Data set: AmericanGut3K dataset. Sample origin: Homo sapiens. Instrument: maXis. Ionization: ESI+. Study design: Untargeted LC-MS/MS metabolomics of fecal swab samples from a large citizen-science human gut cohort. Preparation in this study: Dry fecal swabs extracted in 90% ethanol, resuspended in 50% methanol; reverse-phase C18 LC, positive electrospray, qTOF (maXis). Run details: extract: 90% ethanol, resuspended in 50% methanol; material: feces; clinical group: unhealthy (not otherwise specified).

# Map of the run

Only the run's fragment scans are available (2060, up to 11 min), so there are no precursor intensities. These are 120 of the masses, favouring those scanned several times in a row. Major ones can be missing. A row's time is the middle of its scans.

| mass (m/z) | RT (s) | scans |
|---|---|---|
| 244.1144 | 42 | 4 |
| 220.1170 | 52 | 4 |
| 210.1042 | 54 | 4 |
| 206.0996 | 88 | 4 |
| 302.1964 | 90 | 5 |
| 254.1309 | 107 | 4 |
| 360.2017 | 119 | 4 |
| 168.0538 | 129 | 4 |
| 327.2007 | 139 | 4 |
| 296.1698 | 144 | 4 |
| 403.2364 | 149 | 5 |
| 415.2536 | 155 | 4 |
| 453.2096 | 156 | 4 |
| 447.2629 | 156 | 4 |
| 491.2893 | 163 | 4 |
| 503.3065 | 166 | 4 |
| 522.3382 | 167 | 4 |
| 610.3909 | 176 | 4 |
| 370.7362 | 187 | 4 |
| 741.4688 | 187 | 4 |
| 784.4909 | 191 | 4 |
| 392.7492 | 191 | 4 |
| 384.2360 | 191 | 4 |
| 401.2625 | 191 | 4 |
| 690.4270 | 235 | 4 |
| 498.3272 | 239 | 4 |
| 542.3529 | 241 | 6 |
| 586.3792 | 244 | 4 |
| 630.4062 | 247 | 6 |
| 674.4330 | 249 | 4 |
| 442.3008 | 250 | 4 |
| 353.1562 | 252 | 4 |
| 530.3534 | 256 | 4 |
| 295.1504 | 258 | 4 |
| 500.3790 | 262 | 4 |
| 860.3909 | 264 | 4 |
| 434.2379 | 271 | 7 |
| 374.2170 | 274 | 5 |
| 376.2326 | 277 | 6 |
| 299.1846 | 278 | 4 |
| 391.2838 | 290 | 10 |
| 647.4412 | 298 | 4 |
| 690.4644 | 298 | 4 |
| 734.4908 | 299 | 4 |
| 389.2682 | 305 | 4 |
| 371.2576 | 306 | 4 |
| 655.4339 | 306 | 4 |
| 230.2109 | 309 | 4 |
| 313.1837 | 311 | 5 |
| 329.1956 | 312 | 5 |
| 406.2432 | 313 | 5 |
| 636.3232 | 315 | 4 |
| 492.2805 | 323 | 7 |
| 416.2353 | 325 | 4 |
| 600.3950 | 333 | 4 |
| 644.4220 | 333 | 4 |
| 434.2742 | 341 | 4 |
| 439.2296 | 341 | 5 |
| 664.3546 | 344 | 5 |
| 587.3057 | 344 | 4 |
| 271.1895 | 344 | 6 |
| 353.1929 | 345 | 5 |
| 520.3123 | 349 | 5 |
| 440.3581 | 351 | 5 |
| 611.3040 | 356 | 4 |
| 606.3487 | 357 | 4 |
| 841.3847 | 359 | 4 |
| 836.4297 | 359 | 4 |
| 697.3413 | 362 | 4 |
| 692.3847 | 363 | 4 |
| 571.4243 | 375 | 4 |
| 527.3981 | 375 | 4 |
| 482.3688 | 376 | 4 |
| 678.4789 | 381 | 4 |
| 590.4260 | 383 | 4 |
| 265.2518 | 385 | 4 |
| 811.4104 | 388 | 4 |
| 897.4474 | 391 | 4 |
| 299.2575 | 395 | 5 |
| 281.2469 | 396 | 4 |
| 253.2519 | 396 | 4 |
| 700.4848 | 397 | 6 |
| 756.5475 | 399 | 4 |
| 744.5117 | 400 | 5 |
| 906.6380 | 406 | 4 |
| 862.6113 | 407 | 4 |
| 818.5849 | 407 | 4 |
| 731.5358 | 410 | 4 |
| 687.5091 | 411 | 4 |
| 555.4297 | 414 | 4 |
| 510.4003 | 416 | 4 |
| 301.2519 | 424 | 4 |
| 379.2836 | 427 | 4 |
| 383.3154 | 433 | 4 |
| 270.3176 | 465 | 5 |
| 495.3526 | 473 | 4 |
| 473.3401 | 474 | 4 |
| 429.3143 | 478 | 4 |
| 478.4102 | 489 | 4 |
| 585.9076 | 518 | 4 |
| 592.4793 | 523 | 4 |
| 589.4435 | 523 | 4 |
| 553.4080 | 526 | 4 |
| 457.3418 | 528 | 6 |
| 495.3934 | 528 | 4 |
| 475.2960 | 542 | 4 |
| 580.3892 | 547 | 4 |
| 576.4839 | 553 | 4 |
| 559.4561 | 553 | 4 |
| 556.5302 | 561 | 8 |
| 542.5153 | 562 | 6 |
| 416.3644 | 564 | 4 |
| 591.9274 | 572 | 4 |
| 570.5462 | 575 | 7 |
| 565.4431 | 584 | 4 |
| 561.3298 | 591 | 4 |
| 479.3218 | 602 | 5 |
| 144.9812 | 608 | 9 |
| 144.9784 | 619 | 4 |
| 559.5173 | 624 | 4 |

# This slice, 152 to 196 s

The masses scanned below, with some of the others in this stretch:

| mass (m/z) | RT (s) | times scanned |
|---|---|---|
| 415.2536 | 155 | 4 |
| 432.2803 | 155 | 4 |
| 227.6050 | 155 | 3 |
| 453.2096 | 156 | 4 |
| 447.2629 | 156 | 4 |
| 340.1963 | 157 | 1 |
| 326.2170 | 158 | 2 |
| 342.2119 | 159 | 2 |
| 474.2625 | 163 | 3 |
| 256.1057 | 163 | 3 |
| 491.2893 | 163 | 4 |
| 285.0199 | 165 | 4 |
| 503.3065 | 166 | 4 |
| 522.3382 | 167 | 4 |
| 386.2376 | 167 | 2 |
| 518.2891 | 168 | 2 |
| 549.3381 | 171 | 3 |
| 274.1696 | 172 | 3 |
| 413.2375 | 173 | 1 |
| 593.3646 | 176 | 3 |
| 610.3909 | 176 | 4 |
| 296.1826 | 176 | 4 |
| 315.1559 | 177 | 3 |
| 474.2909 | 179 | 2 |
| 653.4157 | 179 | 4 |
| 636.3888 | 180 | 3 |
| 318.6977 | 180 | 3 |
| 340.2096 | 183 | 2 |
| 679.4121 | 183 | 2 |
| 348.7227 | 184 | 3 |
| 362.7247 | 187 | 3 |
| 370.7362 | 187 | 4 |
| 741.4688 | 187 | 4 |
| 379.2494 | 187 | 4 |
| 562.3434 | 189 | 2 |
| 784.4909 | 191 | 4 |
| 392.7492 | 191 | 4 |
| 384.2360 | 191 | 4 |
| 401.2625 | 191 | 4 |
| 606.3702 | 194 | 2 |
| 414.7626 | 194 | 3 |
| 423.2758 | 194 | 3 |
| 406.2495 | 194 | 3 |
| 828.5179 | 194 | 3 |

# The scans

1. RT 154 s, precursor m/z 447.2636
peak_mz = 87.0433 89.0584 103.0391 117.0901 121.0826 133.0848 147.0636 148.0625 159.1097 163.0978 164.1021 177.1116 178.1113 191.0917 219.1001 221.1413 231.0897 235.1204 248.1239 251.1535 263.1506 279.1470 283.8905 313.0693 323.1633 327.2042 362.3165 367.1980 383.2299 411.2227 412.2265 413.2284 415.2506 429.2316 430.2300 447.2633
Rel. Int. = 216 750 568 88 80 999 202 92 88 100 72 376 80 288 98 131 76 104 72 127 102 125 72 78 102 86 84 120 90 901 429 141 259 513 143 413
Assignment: By mass alone: 103.0391 C4H7O3+, 89.0584 C4H9O2+, 87.0433 C4H7O2+. Often a marker: 89.0584 (polyethylene glycol unit); isomers are possible.

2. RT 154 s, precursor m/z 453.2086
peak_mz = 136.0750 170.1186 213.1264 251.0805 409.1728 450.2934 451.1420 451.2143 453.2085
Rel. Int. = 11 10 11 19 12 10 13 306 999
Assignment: Ion formula probably C18H38KO10+. This ion alone may not settle the call.

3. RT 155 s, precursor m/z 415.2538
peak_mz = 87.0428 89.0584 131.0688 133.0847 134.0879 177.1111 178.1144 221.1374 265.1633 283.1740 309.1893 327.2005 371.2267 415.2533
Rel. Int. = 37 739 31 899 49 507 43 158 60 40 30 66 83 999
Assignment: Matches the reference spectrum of Nonaethylene glycol. Formula C18H38O10, ion [M+H]+, structure OCCOCCOCCOCCOCCOCCOCCOCCOCCO. Class: Organooxygen compounds.
Peaks: 87.0428 C4H7O2+ | 89.0584 C4H9O2+ (piece *CCOCCO) | 131.0688 C6H11O3+ | 221.1374 C10H21O5+ (piece *CCOCCOCCOCCOCCO) | 265.1633 C12H25O6+ (piece *CCOCCOCCOCCOCCOCCO) | 283.1740 C12H27O7+ (piece *OCCOCCOCCOCCOCCOCCO) | 309.1893 C14H29O7+ (piece *CCOCCOCCOCCOCCOCCOCCO) | 327.2005 C14H31O8+ (piece *OCCOCCOCCOCCOCCOCCOCCO) | 371.2267 C16H35O9+ (loss of C2H4O) | 415.2533 C18H39O10+ (precursor)

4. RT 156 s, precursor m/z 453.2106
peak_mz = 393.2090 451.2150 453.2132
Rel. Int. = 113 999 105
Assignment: Appears at about the same time as scan 3, and together they fit one molecule, C18H38O10, as [M+H]+ there and [M+K]+ here. The ion is then C18H38KO10+.

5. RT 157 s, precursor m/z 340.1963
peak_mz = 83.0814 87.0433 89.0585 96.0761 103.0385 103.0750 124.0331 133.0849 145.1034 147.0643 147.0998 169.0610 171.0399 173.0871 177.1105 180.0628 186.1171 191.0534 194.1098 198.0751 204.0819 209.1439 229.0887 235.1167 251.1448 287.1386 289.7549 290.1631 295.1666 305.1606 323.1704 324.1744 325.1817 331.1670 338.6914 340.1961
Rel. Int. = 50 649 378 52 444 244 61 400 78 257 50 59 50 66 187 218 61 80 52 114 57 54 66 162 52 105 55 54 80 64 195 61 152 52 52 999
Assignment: Ion C14H30NO8+, likely [M+NH4]+ of C14H26O8; structure open. Estimated probability 0.94.
Peaks: 87.0433 C4H7O2+ | 89.0585 C4H9O2+ | 103.0385 C4H7O3+ | 103.0750 C5H11O2+ | 147.0643 C6H11O4+ (loss of C8H19NO4) | 147.0998 C7H15O3+ (loss of C7H15NO5) | 235.1167 C10H19O6+ (loss of C4H11NO2) | 340.1961 C14H30NO8+ (precursor)
Structure candidates for C14H26O8 [M+NH4]+, most likely first: 1,4,7,10,13,16,19-heptaoxacyclohenicosan-2-one, O=C1COCCOCCOCCOCCOCCOCCO1 0.42 | other 0.58

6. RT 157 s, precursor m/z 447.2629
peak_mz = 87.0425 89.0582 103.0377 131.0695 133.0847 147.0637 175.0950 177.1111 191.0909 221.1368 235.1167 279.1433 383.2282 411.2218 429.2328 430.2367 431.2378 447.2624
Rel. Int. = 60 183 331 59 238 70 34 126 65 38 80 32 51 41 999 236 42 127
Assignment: By mass alone: 103.0377 C4H7O3+, 89.0582 C4H9O2+, 87.0425 C4H7O2+. Often a marker: 89.0582 (polyethylene glycol unit); isomers are possible.

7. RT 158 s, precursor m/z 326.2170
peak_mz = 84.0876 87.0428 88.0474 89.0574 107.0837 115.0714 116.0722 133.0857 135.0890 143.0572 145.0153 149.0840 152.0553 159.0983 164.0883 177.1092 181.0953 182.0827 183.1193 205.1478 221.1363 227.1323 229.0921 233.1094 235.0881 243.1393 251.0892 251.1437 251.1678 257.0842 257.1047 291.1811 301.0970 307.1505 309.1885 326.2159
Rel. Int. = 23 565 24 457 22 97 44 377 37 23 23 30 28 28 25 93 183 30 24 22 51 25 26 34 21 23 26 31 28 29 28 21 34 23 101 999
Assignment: Mass differences fit NH3 to 309.1885. By mass alone: 87.0428 C4H7O2+.

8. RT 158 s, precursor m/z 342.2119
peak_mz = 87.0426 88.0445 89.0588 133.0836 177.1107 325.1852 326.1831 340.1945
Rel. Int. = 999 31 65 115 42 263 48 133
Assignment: Ion C14H32NO8+, likely [M+NH4]+ of C14H28O8; structure open. Estimated probability 0.95.
Peaks: 87.0426 C4H7O2+ | 89.0588 C4H9O2+ | 325.1852 C14H29O8+ (loss of NH3)
Structure candidates for C14H28O8 [M+NH4]+, most likely first: formylmethyl hexaethylene glycol, O=CCOCCOCCOCCOCCOCCOCCO 0.07 | 1,4,7,10,13,16-hexaoxacycloicosane-18,19-diol, OC1COCCOCCOCCOCCOCCOCC1O 0.04 | CC(=O)OCCOCCOCCOCCOCCOCCO (in silico) 0.03 | other 0.86

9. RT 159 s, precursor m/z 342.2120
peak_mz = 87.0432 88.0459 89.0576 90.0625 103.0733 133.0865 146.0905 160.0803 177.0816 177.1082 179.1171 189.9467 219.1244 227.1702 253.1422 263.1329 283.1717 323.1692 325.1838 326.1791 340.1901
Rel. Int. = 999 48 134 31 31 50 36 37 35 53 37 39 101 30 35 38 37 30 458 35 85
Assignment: Ion formula probably C14H32NO8+. Estimated probability 0.58.
Peaks: 87.0432 C4H7O2+ | 325.1838 C14H29O8+ (loss of NH3)
Structure candidates, most likely first: formylmethyl hexaethylene glycol, O=CCOCCOCCOCCOCCOCCOCCO as [M+NH4]+ 0.38 | COC(COCCOCCO)NC(COCCOCCO)OC as [M+H]+ 0.04 | other 0.58

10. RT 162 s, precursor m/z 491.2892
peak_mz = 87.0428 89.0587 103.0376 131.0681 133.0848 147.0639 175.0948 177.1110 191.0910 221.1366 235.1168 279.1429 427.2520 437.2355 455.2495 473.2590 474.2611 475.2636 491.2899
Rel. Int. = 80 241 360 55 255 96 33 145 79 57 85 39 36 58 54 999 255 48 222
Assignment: Ion formula probably C28H44O5P+. This spectrum alone may not be enough to confirm it.

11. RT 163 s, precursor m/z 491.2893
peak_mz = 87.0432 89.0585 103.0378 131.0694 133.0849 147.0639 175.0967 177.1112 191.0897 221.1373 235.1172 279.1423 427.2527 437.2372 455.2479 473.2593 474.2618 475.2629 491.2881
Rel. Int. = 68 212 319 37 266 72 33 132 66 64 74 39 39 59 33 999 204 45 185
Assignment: Ion formula probably C28H44O5P+. This spectrum alone may not be enough to confirm it.

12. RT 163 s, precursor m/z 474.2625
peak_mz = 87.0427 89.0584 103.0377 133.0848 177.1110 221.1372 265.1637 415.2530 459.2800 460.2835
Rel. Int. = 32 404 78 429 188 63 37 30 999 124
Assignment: By mass alone: 103.0377 C4H7O3+, 89.0584 C4H9O2+. Often a marker: 89.0584 (polyethylene glycol unit); isomers are possible.

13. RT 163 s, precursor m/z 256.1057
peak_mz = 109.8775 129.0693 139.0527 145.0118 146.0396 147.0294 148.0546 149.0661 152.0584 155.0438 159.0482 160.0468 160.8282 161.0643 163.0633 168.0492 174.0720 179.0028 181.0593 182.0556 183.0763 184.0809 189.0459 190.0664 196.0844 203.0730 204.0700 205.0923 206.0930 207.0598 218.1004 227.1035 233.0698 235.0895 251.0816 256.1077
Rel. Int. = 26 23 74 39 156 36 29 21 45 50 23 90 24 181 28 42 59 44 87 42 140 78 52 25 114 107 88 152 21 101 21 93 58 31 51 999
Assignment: Mass differences fit C2H4O2 to 196.0844. By mass alone: 129.0693 C10H9+.

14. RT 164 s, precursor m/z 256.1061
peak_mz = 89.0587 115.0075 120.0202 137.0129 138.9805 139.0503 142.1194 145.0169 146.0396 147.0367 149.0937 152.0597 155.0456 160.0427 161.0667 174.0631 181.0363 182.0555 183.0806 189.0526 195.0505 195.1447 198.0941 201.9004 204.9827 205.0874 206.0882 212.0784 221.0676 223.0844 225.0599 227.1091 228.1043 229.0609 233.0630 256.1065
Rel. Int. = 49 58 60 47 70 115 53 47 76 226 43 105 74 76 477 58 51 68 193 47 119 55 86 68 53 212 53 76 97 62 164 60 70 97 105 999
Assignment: Mass differences fit H2O + NH3 to 221.0676. By mass alone: 89.0587 C4H9O2+.

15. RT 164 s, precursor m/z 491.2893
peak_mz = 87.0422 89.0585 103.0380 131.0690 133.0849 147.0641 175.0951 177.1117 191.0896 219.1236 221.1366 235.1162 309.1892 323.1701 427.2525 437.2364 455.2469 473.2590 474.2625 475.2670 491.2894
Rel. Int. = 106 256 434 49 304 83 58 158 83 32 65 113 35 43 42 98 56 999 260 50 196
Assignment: Ion formula probably C28H44O5P+. This spectrum alone may not be enough to confirm it.

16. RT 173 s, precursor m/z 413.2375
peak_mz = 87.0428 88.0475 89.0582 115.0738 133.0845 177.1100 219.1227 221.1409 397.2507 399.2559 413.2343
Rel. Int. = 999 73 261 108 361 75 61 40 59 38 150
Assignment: Ion C18H37O10+, likely [M+H]+ of C18H36O10; structure open. Estimated probability 0.93.
Peaks: 87.0428 C4H7O2+ | 89.0582 C4H9O2+ | 115.0738 C6H11O2+ | 219.1227 C10H19O5+ (loss of C8H18O5) | 413.2343 C18H37O10+ (precursor)
Structure candidates for C18H36O10 [M+H]+, most likely first: CC(=O)OCCOCCOCCOCCOCCOCCOCCOCCO (in silico) 0.15 | OCCOCCOCCOC=COCCOCCOCCOCCOCCO 0.08 | COC(=O)CCOCCOCCOCCOCCOCCOCCOCCO 0.07 | other 0.70

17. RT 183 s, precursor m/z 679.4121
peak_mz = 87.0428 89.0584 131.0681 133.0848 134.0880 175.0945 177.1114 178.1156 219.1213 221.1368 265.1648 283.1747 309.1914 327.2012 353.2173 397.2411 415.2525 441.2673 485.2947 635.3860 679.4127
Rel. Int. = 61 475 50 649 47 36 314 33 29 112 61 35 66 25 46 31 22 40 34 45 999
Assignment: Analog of HO-PEG13-OH (OCCOCCOCCOCCOCCOCCOCCOCCOCCOCCOCCOCCOCCO); mass difference +88.0524, +C4H8O2. (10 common, 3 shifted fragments) So [M+H]+ of C30H62O16. The link is tentative.
Peaks: 87.0428 C4H7O2+ | 89.0584 C4H9O2+ | 175.0945 C8H15O4+ | 219.1213 C10H19O5+ | 221.1368 C10H21O5+ | 679.4127 C30H63O16+ (precursor)

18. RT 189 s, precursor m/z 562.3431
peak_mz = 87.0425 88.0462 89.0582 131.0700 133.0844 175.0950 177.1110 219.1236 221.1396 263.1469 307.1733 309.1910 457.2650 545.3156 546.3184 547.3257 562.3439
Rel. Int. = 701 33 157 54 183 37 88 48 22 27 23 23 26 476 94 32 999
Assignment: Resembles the [M+NH4]+ spectrum of dodecaethylene glycol (OCCOCCOCCOCCOCCOCCOCCOCCOCCOCCOCCOCCO, m/z 564.3590); the precursor differs by -H2. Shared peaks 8, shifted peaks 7. Formula C24H48O13, [M+NH4]+. The formula is firmer than the structure.
Peaks: 87.0425 C4H7O2+ | 89.0582 C4H9O2+ | 131.0700 C6H11O3+ | 175.0950 C8H15O4+ | 263.1469 C12H23O6+ | 307.1733 C14H27O7+ | 545.3156 C24H49O13+ (loss of NH3) | 562.3439 C24H52NO13+ (precursor)

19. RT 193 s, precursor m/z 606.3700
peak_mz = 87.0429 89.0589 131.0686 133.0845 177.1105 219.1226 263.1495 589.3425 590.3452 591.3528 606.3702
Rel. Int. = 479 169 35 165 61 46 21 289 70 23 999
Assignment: Ion C26H56NO14+, likely [M+NH4]+ of C26H52O14; structure open. Estimated probability 0.99.
Peaks: 87.0429 C4H7O2+ | 89.0589 C4H9O2+ | 131.0686 C6H11O3+ | 219.1226 C10H19O5+ | 589.3425 C26H53O14+ (loss of NH3) | 606.3702 C26H56NO14+ (precursor)
Structure candidates for C26H52O14 [M+NH4]+, most likely first: CC(=O)OCCOCCOCCOCCOCCOCCOCCOCCOCCOCCOCCOCCO (in silico) 0.18 | COC(=O)CCOCCOCCOCCOCCOCCOCCOCCOCCOCCOCCOCCO 0.04 | other 0.78

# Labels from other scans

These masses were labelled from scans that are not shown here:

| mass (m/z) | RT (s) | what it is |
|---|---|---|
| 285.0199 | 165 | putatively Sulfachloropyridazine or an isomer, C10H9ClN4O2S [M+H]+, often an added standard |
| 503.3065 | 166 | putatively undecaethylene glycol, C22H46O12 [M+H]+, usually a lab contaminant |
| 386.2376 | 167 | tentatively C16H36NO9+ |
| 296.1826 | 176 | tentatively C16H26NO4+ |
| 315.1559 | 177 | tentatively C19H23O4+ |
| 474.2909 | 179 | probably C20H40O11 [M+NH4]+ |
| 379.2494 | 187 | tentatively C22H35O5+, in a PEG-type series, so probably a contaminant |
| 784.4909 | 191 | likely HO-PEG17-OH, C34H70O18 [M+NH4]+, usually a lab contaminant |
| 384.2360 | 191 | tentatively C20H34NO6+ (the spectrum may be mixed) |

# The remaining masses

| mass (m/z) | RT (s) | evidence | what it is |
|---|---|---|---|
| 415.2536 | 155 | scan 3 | putatively Nonaethylene glycol, C18H38O10 [M+H]+, usually a lab contaminant |
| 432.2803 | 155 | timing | probably [M+NH4]+ of the molecule that gives 415.2536 (putatively Nonaethylene glycol), usually a lab contaminant |
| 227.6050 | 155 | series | probably an ethoxylated polymer, in a series 44.026 Da apart in neutral mass |
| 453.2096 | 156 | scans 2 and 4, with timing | probably [M+K]+ of the molecule that gives 415.2536 (putatively Nonaethylene glycol), usually a lab contaminant |
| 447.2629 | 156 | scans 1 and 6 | not assigned |
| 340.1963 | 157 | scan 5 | probably C14H26O8 [M+NH4]+ |
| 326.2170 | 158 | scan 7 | not assigned |
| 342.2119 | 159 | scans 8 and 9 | probably C14H28O8 [M+NH4]+ |
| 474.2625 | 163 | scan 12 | not assigned |
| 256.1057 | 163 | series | probably an ethoxylated polymer, in a series 44.026 Da apart in neutral mass |
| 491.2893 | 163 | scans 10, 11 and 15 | tentatively C28H44O5P+ |
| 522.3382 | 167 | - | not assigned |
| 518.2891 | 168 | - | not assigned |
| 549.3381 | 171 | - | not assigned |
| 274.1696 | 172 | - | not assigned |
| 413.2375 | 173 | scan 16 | probably C18H36O10 [M+H]+ |
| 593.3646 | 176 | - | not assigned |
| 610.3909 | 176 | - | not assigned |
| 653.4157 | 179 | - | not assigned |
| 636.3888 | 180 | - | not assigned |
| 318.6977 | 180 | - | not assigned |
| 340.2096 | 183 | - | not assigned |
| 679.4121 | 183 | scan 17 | probably C30H62O16 [M+H]+ |
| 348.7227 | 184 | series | probably an ethoxylated polymer, in a series 44.026 Da apart in neutral mass |
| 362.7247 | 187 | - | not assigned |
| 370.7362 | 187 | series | probably an ethoxylated polymer, in a series 44.026 Da apart in neutral mass |
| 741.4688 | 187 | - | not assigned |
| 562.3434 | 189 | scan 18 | probably C24H48O13 [M+NH4]+, in a PEG-type series, so probably a contaminant |
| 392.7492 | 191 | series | probably an ethoxylated polymer, in a series 44.026 Da apart in neutral mass |
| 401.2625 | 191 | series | probably an ethoxylated polymer, in a series 44.026 Da apart in neutral mass |
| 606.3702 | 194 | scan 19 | probably C26H52O14 [M+NH4]+, in a PEG-type series, so probably a contaminant |
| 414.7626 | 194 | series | probably an ethoxylated polymer, in a series 44.026 Da apart in neutral mass |
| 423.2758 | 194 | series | probably an ethoxylated polymer, in a series 44.026 Da apart in neutral mass |
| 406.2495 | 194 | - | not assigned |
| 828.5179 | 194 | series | probably an ethoxylated polymer, in a series 44.026 Da apart in neutral mass |

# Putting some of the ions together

- At 155 s, 3 masses probably come from one molecule, putatively Nonaethylene glycol (C18H38O10), usually a lab contaminant: 415.2536 [M+H]+, 432.2803 [M+NH4]+ and 453.2096 [M+K]+.